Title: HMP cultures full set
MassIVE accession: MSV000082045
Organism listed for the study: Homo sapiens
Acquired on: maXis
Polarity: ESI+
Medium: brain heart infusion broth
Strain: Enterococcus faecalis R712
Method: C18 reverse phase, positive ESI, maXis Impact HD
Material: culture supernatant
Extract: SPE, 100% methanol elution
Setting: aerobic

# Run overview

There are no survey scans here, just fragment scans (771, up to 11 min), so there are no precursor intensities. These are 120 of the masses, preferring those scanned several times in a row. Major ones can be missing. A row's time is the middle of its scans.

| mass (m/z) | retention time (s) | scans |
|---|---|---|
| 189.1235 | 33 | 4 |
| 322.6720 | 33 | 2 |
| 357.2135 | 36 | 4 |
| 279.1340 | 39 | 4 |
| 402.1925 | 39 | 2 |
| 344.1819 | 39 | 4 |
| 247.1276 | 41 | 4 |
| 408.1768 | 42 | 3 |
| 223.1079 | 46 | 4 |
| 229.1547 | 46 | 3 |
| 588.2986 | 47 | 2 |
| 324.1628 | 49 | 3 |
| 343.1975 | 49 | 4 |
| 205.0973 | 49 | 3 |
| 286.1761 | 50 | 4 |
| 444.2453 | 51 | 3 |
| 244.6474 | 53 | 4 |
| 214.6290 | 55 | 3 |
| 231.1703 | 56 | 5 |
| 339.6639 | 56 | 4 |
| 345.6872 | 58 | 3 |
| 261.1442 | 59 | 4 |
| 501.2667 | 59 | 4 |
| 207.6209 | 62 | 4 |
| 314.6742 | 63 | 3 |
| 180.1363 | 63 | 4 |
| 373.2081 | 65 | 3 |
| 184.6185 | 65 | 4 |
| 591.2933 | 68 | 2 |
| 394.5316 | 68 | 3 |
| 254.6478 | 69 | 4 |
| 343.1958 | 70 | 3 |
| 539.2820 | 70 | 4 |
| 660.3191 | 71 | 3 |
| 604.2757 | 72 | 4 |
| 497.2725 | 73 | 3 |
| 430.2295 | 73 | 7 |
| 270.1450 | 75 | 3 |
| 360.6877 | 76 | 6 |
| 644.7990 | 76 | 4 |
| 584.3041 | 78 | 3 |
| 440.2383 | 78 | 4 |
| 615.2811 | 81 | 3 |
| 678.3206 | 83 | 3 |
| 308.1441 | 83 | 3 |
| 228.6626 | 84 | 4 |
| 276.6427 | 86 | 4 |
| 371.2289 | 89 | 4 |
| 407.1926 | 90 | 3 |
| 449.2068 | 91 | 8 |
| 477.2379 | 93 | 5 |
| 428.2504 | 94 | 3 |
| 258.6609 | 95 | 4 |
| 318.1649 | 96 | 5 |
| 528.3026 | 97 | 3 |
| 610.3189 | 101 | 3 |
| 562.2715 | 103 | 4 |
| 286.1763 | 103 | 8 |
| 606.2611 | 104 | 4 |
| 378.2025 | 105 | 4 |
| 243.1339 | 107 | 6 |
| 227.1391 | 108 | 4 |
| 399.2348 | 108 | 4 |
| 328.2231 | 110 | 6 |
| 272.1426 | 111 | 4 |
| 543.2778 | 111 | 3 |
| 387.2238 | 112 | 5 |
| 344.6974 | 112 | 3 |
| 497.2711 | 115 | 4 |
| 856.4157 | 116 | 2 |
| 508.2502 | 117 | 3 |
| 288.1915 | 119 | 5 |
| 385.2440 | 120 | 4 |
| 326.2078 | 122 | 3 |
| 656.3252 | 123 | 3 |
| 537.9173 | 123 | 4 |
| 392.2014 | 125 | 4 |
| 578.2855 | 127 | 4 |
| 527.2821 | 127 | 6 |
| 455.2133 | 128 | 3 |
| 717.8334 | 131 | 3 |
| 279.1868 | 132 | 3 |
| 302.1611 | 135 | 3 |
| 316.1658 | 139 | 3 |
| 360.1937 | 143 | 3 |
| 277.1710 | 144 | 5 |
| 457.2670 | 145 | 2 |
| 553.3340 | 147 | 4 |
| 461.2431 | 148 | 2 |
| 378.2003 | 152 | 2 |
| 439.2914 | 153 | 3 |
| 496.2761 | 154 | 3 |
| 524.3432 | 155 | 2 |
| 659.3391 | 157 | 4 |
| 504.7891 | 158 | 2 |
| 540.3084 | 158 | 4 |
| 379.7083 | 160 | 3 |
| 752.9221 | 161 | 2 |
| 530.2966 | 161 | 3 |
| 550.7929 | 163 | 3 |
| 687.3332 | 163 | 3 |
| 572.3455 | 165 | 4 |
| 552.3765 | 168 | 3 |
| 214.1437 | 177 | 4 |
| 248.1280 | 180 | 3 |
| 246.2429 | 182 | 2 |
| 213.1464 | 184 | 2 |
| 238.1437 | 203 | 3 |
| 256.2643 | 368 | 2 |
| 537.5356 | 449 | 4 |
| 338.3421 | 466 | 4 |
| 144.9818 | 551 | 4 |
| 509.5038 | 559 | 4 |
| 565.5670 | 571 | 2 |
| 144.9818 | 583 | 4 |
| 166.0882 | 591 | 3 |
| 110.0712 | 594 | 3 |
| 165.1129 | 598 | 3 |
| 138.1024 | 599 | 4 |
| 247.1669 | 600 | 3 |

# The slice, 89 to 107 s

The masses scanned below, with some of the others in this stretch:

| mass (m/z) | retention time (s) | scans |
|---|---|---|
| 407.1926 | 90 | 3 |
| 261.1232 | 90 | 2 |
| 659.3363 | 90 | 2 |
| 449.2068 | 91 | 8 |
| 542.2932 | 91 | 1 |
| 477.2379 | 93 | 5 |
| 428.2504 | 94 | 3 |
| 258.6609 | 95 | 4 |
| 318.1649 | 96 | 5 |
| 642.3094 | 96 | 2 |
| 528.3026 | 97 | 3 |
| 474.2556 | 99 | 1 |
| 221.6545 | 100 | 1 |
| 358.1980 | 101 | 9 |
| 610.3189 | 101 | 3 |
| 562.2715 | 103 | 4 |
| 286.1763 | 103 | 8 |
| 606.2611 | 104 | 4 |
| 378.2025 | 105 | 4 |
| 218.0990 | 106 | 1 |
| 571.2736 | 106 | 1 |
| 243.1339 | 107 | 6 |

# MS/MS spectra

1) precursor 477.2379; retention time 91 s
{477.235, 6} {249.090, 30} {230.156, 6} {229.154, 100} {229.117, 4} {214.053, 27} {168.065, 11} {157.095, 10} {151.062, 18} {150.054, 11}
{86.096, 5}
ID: Peaks explained: 229.154 C11H21N2O3+, 214.053 C9H12NO3S+, 151.062 C6H7N4O+, 150.054 C8H8NO2+. C20H37N4O7S+; most likely C20H36N4O7S as [M+H]+. No structure assigned. Confidence 0.90. Class: Polypeptides.
Possible structures for C20H36N4O7S [M+H]+ (probability):
  CCC(C)C(NC(=O)C1CCCN1C(=O)C(CCS(C)=O)NC(=O)C(N)C(C)O)C(=O)O (in silico), p=0.08
  CC(C)CC(NC(=O)C1CCCN1C(=O)C(CCS(C)=O)NC(=O)C(N)C(C)O)C(=O)O (in silico), p=0.03
  other, p=0.89

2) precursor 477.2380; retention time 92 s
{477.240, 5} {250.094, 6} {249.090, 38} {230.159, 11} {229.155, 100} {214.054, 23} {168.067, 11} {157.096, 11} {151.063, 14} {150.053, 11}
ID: C20H37N4O7S+; most likely C20H36N4O7S as [M+H]+. No structure assigned. Confidence 0.91. Class: Polypeptides.
Possible structures for C20H36N4O7S [M+H]+ (probability):
  CCC(C)C(NC(=O)C1CCCN1C(=O)C(CCS(C)=O)NC(=O)C(N)C(C)O)C(=O)O (in silico), p=0.08
  CC(C)CC(NC(=O)C1CCCN1C(=O)C(CCS(C)=O)NC(=O)C(N)C(C)O)C(=O)O (in silico), p=0.03
  other, p=0.89

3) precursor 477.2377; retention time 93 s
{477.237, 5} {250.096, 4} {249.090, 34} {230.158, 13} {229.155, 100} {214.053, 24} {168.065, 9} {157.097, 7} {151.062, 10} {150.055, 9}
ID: Ion formula C20H37N4O7S+; adduct and structure open. Confidence 0.95. Class: Polypeptides.

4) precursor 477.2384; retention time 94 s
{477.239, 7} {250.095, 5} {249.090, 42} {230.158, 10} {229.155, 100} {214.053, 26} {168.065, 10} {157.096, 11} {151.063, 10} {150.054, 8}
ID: Fragment formulas: 229.155 C11H21N2O3+, 214.053 C9H12NO3S+, 157.096 C7H13N2O2+. C20H37N4O7S+; most likely C20H36N4O7S as [M+H]+. No structure assigned. Confidence 0.92. Class: Polypeptides.
Possible structures for C20H36N4O7S [M+H]+ (probability):
  CCC(C)C(NC(=O)C1CCCN1C(=O)C(CCS(C)=O)NC(=O)C(N)C(C)O)C(=O)O (in silico), p=0.08
  CC(C)CC(NC(=O)C1CCCN1C(=O)C(CCS(C)=O)NC(=O)C(N)C(C)O)C(=O)O (in silico), p=0.03
  other, p=0.89

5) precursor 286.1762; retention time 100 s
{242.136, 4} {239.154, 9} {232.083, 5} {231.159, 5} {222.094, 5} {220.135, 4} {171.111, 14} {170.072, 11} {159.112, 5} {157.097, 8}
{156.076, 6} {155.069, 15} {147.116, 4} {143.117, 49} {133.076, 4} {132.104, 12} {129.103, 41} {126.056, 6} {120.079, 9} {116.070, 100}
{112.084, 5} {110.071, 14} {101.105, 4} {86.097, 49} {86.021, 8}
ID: C13H24N3O4+; most likely C13H23N3O4 as [M+H]+. No structure assigned. Confidence 0.92. Class: Carboxylic acids and derivatives.
Possible structures for C13H23N3O4 [M+H]+ (probability):
  Gly-Leu-Pro, CC(C)CC(NC(=O)CN)C(=O)N1CCCC1C(=O)O, p=0.26
  Gly-Ile-Pro, CCC(C)C(NC(=O)CN)C(=O)N1CCCC1C(=O)O, p=0.11
  CC(C)CC(N)C(=O)NCC(=O)N1CCCC1C(=O)O, p=0.05
  other, p=0.58

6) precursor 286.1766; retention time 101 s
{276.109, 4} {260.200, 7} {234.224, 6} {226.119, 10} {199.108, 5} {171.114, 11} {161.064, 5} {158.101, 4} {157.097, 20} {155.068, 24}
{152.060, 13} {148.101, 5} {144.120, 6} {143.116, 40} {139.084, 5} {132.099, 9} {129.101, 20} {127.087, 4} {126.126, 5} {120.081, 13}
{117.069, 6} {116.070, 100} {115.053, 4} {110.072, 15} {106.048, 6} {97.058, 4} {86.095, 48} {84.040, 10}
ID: C13H24N3O4+; most likely C13H23N3O4 as [M+H]+. No structure assigned. Confidence 0.91. Class: Carboxylic acids and derivatives.
Possible structures for C13H23N3O4 [M+H]+ (probability):
  Gly-Leu-Pro, CC(C)CC(NC(=O)CN)C(=O)N1CCCC1C(=O)O, p=0.26
  Gly-Ile-Pro, CCC(C)C(NC(=O)CN)C(=O)N1CCCC1C(=O)O, p=0.11
  CC(C)CC(N)C(=O)NCC(=O)N1CCCC1C(=O)O, p=0.05
  other, p=0.58

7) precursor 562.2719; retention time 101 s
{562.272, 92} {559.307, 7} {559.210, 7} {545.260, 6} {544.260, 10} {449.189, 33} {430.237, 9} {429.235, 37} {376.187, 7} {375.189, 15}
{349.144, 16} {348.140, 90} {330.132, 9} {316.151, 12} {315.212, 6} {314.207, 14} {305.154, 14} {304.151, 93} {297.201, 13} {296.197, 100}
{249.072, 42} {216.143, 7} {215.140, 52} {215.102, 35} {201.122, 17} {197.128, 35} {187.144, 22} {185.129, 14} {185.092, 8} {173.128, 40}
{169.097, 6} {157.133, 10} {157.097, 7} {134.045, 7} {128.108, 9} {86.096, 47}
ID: C23H40N5O11+; most likely C23H39N5O11 as [M+H]+. No structure assigned. Confidence 0.93. Class: Carboxylic acids and derivatives.

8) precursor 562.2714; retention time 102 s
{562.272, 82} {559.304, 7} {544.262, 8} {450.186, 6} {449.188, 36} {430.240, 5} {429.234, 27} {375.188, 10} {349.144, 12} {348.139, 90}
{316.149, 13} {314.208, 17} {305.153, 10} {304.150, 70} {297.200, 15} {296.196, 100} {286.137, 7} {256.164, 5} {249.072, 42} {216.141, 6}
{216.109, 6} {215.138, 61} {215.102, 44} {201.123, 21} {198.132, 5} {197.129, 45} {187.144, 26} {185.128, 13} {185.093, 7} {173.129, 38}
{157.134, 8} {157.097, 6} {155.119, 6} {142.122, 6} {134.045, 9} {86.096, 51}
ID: C23H40N5O11+; most likely C23H39N5O11 as [M+H]+. No structure assigned. Confidence 0.93. Class: Carboxylic acids and derivatives.

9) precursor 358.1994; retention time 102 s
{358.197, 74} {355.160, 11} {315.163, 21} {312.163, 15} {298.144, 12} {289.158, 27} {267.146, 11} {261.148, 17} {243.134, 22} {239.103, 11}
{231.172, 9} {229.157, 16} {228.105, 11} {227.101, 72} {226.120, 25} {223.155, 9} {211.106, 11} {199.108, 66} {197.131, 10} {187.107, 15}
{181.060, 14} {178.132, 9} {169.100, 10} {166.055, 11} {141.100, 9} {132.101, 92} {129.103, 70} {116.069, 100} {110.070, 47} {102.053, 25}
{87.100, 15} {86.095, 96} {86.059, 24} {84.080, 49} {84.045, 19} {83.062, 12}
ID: Mass differences fit C5H7NO3 to 229.157. Fragments: 227.101 C10H15N2O4+, 132.101 C6H14NO2+, 86.095 C5H12N+. Ion formula probably C16H28N3O6+. Confidence 0.77.

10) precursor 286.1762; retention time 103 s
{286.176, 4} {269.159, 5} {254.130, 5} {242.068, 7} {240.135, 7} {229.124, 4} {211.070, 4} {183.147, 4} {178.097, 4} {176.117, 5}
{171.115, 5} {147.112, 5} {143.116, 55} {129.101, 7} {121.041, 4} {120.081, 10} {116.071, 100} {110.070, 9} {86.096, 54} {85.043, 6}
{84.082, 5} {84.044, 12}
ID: Assigned product ions: 116.071 C5H10NO2+, 86.096 C5H12N+. C13H24N3O4+; most likely C13H23N3O4 as [M+H]+. No structure assigned. Confidence 0.95. Class: Carboxylic acids and derivatives.
Possible structures for C13H23N3O4 [M+H]+ (probability):
  Gly-Leu-Pro, CC(C)CC(NC(=O)CN)C(=O)N1CCCC1C(=O)O, p=0.26
  Gly-Ile-Pro, CCC(C)C(NC(=O)CN)C(=O)N1CCCC1C(=O)O, p=0.11
  CC(C)CC(N)C(=O)NCC(=O)N1CCCC1C(=O)O, p=0.05
  other, p=0.58

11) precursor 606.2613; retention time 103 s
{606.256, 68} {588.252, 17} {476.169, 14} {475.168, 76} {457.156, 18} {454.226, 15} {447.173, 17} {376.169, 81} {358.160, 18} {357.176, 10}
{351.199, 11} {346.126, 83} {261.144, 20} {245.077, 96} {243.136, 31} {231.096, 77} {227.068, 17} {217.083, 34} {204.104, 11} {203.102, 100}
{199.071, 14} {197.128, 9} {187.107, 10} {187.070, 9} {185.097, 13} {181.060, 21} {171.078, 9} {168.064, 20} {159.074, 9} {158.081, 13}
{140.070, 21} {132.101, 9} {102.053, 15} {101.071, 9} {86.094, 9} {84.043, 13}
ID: C24H40N5O13+; most likely C24H39N5O13 as [M+H]+. No structure assigned. Confidence 0.96.
Possible structures for C24H39N5O13 [M+H]+ (probability):
  CCC(C)C(NC(=O)C(CCC(=O)O)NC(=O)C(CC(=O)O)NC(=O)C(CCC(=O)O)NC(=O)C(N)C(C)O)C(=O)O (in silico), p=0.06
  CC(C)CC(NC(=O)C(CCC(=O)O)NC(=O)C(CC(=O)O)NC(=O)C(CCC(=O)O)NC(=O)C(N)C(C)O)C(=O)O (in silico), p=0.04
  other, p=0.90

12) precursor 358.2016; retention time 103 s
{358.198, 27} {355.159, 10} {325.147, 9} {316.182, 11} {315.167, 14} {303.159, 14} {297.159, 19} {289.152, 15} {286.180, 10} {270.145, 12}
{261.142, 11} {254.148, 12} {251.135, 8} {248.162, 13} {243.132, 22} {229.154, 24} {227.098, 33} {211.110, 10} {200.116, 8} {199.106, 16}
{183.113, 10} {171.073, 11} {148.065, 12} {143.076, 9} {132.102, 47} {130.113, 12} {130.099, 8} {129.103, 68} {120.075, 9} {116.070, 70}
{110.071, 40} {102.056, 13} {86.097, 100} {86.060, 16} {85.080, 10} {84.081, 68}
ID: Low-mass fragments fit 116.070 C5H10NO2+, 86.097 C5H12N+, 86.060 C4H8NO+, 84.081 C5H10N+. Commonly read as 86.097 (leucine or isoleucine immonium), 84.081 (lysine or pipecolate immonium), though other structures fit. No formula scored well. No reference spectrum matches.

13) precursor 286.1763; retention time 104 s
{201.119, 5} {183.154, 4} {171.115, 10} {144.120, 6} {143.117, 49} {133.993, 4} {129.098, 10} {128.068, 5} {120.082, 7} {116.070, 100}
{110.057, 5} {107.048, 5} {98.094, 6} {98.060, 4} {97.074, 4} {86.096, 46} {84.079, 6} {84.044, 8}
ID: C13H24N3O4+; most likely C13H23N3O4 as [M+H]+. No structure assigned. Confidence 0.95. Class: Carboxylic acids and derivatives.
Possible structures for C13H23N3O4 [M+H]+ (probability):
  Gly-Leu-Pro, CC(C)CC(NC(=O)CN)C(=O)N1CCCC1C(=O)O, p=0.26
  Gly-Ile-Pro, CCC(C)C(NC(=O)CN)C(=O)N1CCCC1C(=O)O, p=0.11
  CC(C)CC(N)C(=O)NCC(=O)N1CCCC1C(=O)O, p=0.05
  other, p=0.58

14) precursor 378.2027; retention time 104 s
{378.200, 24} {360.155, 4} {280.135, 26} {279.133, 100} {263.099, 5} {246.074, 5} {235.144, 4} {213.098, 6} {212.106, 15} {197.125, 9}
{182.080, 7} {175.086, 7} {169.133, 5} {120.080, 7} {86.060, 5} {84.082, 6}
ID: Tentatively Val-Pro-Tyr, CC(C)C(N)C(=O)N1CCCC1C(=O)NC(Cc1ccc(O)cc1)C(=O)O or a related isomer (C19H27N3O5, [M+H]+). Confidence 0.55. Class: Carboxylic acids and derivatives. A better scan would help confirm this.

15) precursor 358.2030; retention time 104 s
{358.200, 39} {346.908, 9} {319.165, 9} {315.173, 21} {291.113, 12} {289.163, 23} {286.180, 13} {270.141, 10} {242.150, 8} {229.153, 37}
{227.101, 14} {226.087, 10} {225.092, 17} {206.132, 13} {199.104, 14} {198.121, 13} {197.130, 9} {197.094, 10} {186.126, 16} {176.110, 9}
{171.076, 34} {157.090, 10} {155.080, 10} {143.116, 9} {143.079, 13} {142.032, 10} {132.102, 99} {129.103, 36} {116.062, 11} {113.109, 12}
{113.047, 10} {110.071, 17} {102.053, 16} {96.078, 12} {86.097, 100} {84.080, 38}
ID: Low-mass fragments fit 86.097 C5H12N+, 84.080 C5H10N+. Commonly read as 86.097 (leucine or isoleucine immonium), 84.080 (lysine or pipecolate immonium), though other structures fit. No formula scored well. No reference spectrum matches.

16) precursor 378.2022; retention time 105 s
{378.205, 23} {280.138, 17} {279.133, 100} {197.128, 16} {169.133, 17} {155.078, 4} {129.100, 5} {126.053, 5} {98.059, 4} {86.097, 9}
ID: Ion formula probably C19H28N3O5+. Confidence 0.60.
Possible structures for C19H27N3O5 [M+H]+ (probability):
  Val-Pro-Tyr, CC(C)C(N)C(=O)N1CCCC1C(=O)NC(Cc1ccc(O)cc1)C(=O)O, p=0.29
  CC(C)C(N)C(=O)N1CCCC1C(=O)NC(Cc1cccc(O)c1)C(=O)O (in silico), p=0.04
  other, p=0.67

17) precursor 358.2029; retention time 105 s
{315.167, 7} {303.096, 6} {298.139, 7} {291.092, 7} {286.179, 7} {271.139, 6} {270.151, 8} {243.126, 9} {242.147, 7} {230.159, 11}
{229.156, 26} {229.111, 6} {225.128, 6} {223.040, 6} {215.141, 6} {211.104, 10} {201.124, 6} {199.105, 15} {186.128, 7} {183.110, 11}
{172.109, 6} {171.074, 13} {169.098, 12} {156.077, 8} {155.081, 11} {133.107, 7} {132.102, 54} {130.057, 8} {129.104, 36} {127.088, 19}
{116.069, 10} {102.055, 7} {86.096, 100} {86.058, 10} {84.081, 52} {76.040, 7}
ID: Low-mass fragments fit 132.102 C6H14NO2+, 116.069 C5H10NO2+, 102.055 C4H8NO2+, 86.096 C5H12N+, 84.081 C5H10N+. Commonly read as 86.096 (leucine or isoleucine immonium), 84.081 (lysine or pipecolate immonium), though other structures fit. No formula scored well. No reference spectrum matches.

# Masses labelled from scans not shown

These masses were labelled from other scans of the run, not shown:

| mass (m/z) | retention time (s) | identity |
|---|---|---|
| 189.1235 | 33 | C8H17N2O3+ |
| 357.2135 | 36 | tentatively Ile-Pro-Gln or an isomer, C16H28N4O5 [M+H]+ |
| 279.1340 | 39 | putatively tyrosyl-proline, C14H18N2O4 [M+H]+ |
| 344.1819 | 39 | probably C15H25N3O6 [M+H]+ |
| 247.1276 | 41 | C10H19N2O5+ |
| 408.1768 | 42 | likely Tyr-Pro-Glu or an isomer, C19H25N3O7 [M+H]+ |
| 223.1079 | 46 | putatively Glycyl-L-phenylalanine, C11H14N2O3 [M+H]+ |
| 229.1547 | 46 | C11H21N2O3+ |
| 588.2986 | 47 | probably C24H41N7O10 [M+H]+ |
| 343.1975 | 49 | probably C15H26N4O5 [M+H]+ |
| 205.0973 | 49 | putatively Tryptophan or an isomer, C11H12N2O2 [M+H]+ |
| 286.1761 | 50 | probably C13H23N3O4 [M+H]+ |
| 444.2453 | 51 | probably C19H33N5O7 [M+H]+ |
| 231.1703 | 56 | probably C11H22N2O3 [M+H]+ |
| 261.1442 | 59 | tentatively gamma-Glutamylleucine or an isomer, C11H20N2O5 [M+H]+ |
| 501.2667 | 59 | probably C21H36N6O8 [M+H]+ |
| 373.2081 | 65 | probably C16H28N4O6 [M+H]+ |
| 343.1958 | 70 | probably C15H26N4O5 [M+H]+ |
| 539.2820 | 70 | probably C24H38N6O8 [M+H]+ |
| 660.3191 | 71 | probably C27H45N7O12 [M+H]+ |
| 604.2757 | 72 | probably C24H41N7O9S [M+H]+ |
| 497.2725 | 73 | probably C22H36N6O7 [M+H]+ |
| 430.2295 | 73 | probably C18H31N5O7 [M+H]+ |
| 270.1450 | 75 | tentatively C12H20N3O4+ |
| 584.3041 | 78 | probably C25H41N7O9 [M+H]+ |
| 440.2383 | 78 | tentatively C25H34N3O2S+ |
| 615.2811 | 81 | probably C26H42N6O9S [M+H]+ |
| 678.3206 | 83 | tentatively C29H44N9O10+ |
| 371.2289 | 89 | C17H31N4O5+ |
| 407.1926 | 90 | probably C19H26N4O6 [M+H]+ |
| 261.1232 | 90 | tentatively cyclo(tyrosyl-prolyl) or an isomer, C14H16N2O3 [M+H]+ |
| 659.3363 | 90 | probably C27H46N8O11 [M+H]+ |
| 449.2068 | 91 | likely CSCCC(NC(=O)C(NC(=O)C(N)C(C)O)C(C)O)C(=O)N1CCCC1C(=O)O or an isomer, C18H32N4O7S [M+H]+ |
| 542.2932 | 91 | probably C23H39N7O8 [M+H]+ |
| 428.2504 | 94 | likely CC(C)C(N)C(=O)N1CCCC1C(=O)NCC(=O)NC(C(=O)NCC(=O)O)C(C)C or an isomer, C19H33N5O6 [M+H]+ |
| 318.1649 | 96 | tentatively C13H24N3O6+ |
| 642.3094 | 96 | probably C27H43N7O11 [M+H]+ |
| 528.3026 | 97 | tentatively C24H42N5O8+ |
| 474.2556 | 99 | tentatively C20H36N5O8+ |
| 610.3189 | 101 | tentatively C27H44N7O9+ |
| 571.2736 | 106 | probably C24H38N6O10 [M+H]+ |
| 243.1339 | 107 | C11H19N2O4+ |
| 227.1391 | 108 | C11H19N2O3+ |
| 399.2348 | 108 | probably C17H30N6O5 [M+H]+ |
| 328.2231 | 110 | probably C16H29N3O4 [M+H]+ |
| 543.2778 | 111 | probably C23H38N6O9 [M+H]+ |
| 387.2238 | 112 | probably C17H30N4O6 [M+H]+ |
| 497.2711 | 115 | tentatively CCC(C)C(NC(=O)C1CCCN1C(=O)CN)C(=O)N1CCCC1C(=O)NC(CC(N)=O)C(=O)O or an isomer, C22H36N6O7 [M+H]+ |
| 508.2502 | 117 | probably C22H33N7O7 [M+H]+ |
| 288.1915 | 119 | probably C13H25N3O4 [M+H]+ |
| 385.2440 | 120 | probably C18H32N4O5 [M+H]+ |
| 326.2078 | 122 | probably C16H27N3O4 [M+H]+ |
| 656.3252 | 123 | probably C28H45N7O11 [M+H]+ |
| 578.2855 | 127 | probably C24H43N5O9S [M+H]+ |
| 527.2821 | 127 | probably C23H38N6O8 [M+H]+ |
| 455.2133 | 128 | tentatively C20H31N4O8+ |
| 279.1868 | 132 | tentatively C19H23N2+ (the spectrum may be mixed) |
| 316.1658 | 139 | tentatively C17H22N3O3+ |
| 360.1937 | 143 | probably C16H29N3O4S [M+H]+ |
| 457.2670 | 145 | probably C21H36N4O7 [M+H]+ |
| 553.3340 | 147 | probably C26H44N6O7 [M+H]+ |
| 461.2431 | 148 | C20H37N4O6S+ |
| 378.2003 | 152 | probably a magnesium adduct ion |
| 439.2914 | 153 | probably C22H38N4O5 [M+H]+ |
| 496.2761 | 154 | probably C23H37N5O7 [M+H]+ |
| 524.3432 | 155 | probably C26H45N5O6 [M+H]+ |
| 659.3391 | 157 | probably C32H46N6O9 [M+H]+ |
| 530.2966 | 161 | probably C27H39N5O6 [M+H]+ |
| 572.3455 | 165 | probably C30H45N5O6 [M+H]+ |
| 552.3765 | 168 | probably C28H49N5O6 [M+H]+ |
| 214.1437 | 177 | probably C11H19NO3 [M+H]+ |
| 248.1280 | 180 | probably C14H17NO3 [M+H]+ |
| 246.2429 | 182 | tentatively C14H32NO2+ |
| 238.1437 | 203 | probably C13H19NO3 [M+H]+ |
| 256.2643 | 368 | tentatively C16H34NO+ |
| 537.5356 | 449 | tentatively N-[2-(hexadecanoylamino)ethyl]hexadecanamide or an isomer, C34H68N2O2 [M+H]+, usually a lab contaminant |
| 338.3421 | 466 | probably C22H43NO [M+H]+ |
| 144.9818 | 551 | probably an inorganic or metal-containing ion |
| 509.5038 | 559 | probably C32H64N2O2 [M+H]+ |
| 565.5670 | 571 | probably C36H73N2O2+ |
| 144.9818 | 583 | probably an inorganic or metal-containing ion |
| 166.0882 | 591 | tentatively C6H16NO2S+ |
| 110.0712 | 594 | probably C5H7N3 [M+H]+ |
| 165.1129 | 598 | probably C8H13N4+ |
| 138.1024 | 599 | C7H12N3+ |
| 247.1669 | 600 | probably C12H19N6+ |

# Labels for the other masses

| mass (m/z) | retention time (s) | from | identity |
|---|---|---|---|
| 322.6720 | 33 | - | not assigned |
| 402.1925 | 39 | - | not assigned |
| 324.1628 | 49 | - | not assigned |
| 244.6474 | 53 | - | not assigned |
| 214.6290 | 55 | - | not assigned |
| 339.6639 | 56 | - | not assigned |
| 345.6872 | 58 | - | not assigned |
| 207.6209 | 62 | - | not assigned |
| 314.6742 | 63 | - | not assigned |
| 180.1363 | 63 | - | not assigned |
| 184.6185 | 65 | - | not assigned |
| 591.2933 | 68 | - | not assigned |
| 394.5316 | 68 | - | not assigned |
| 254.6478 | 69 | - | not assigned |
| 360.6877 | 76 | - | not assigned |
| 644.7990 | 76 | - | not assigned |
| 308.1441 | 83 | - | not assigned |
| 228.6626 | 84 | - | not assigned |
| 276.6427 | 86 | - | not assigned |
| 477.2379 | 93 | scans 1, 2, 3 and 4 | probably C20H36N4O7S [M+H]+ |
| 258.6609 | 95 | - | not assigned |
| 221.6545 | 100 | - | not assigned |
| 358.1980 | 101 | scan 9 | tentatively C16H28N3O6+ |
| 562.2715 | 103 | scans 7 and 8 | probably C23H39N5O11 [M+H]+ |
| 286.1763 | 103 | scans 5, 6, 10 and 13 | probably C13H23N3O4 [M+H]+ |
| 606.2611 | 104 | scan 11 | probably C24H39N5O13 [M+H]+ |
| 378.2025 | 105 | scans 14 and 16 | tentatively Val-Pro-Tyr or an isomer, C19H27N3O5 [M+H]+ |
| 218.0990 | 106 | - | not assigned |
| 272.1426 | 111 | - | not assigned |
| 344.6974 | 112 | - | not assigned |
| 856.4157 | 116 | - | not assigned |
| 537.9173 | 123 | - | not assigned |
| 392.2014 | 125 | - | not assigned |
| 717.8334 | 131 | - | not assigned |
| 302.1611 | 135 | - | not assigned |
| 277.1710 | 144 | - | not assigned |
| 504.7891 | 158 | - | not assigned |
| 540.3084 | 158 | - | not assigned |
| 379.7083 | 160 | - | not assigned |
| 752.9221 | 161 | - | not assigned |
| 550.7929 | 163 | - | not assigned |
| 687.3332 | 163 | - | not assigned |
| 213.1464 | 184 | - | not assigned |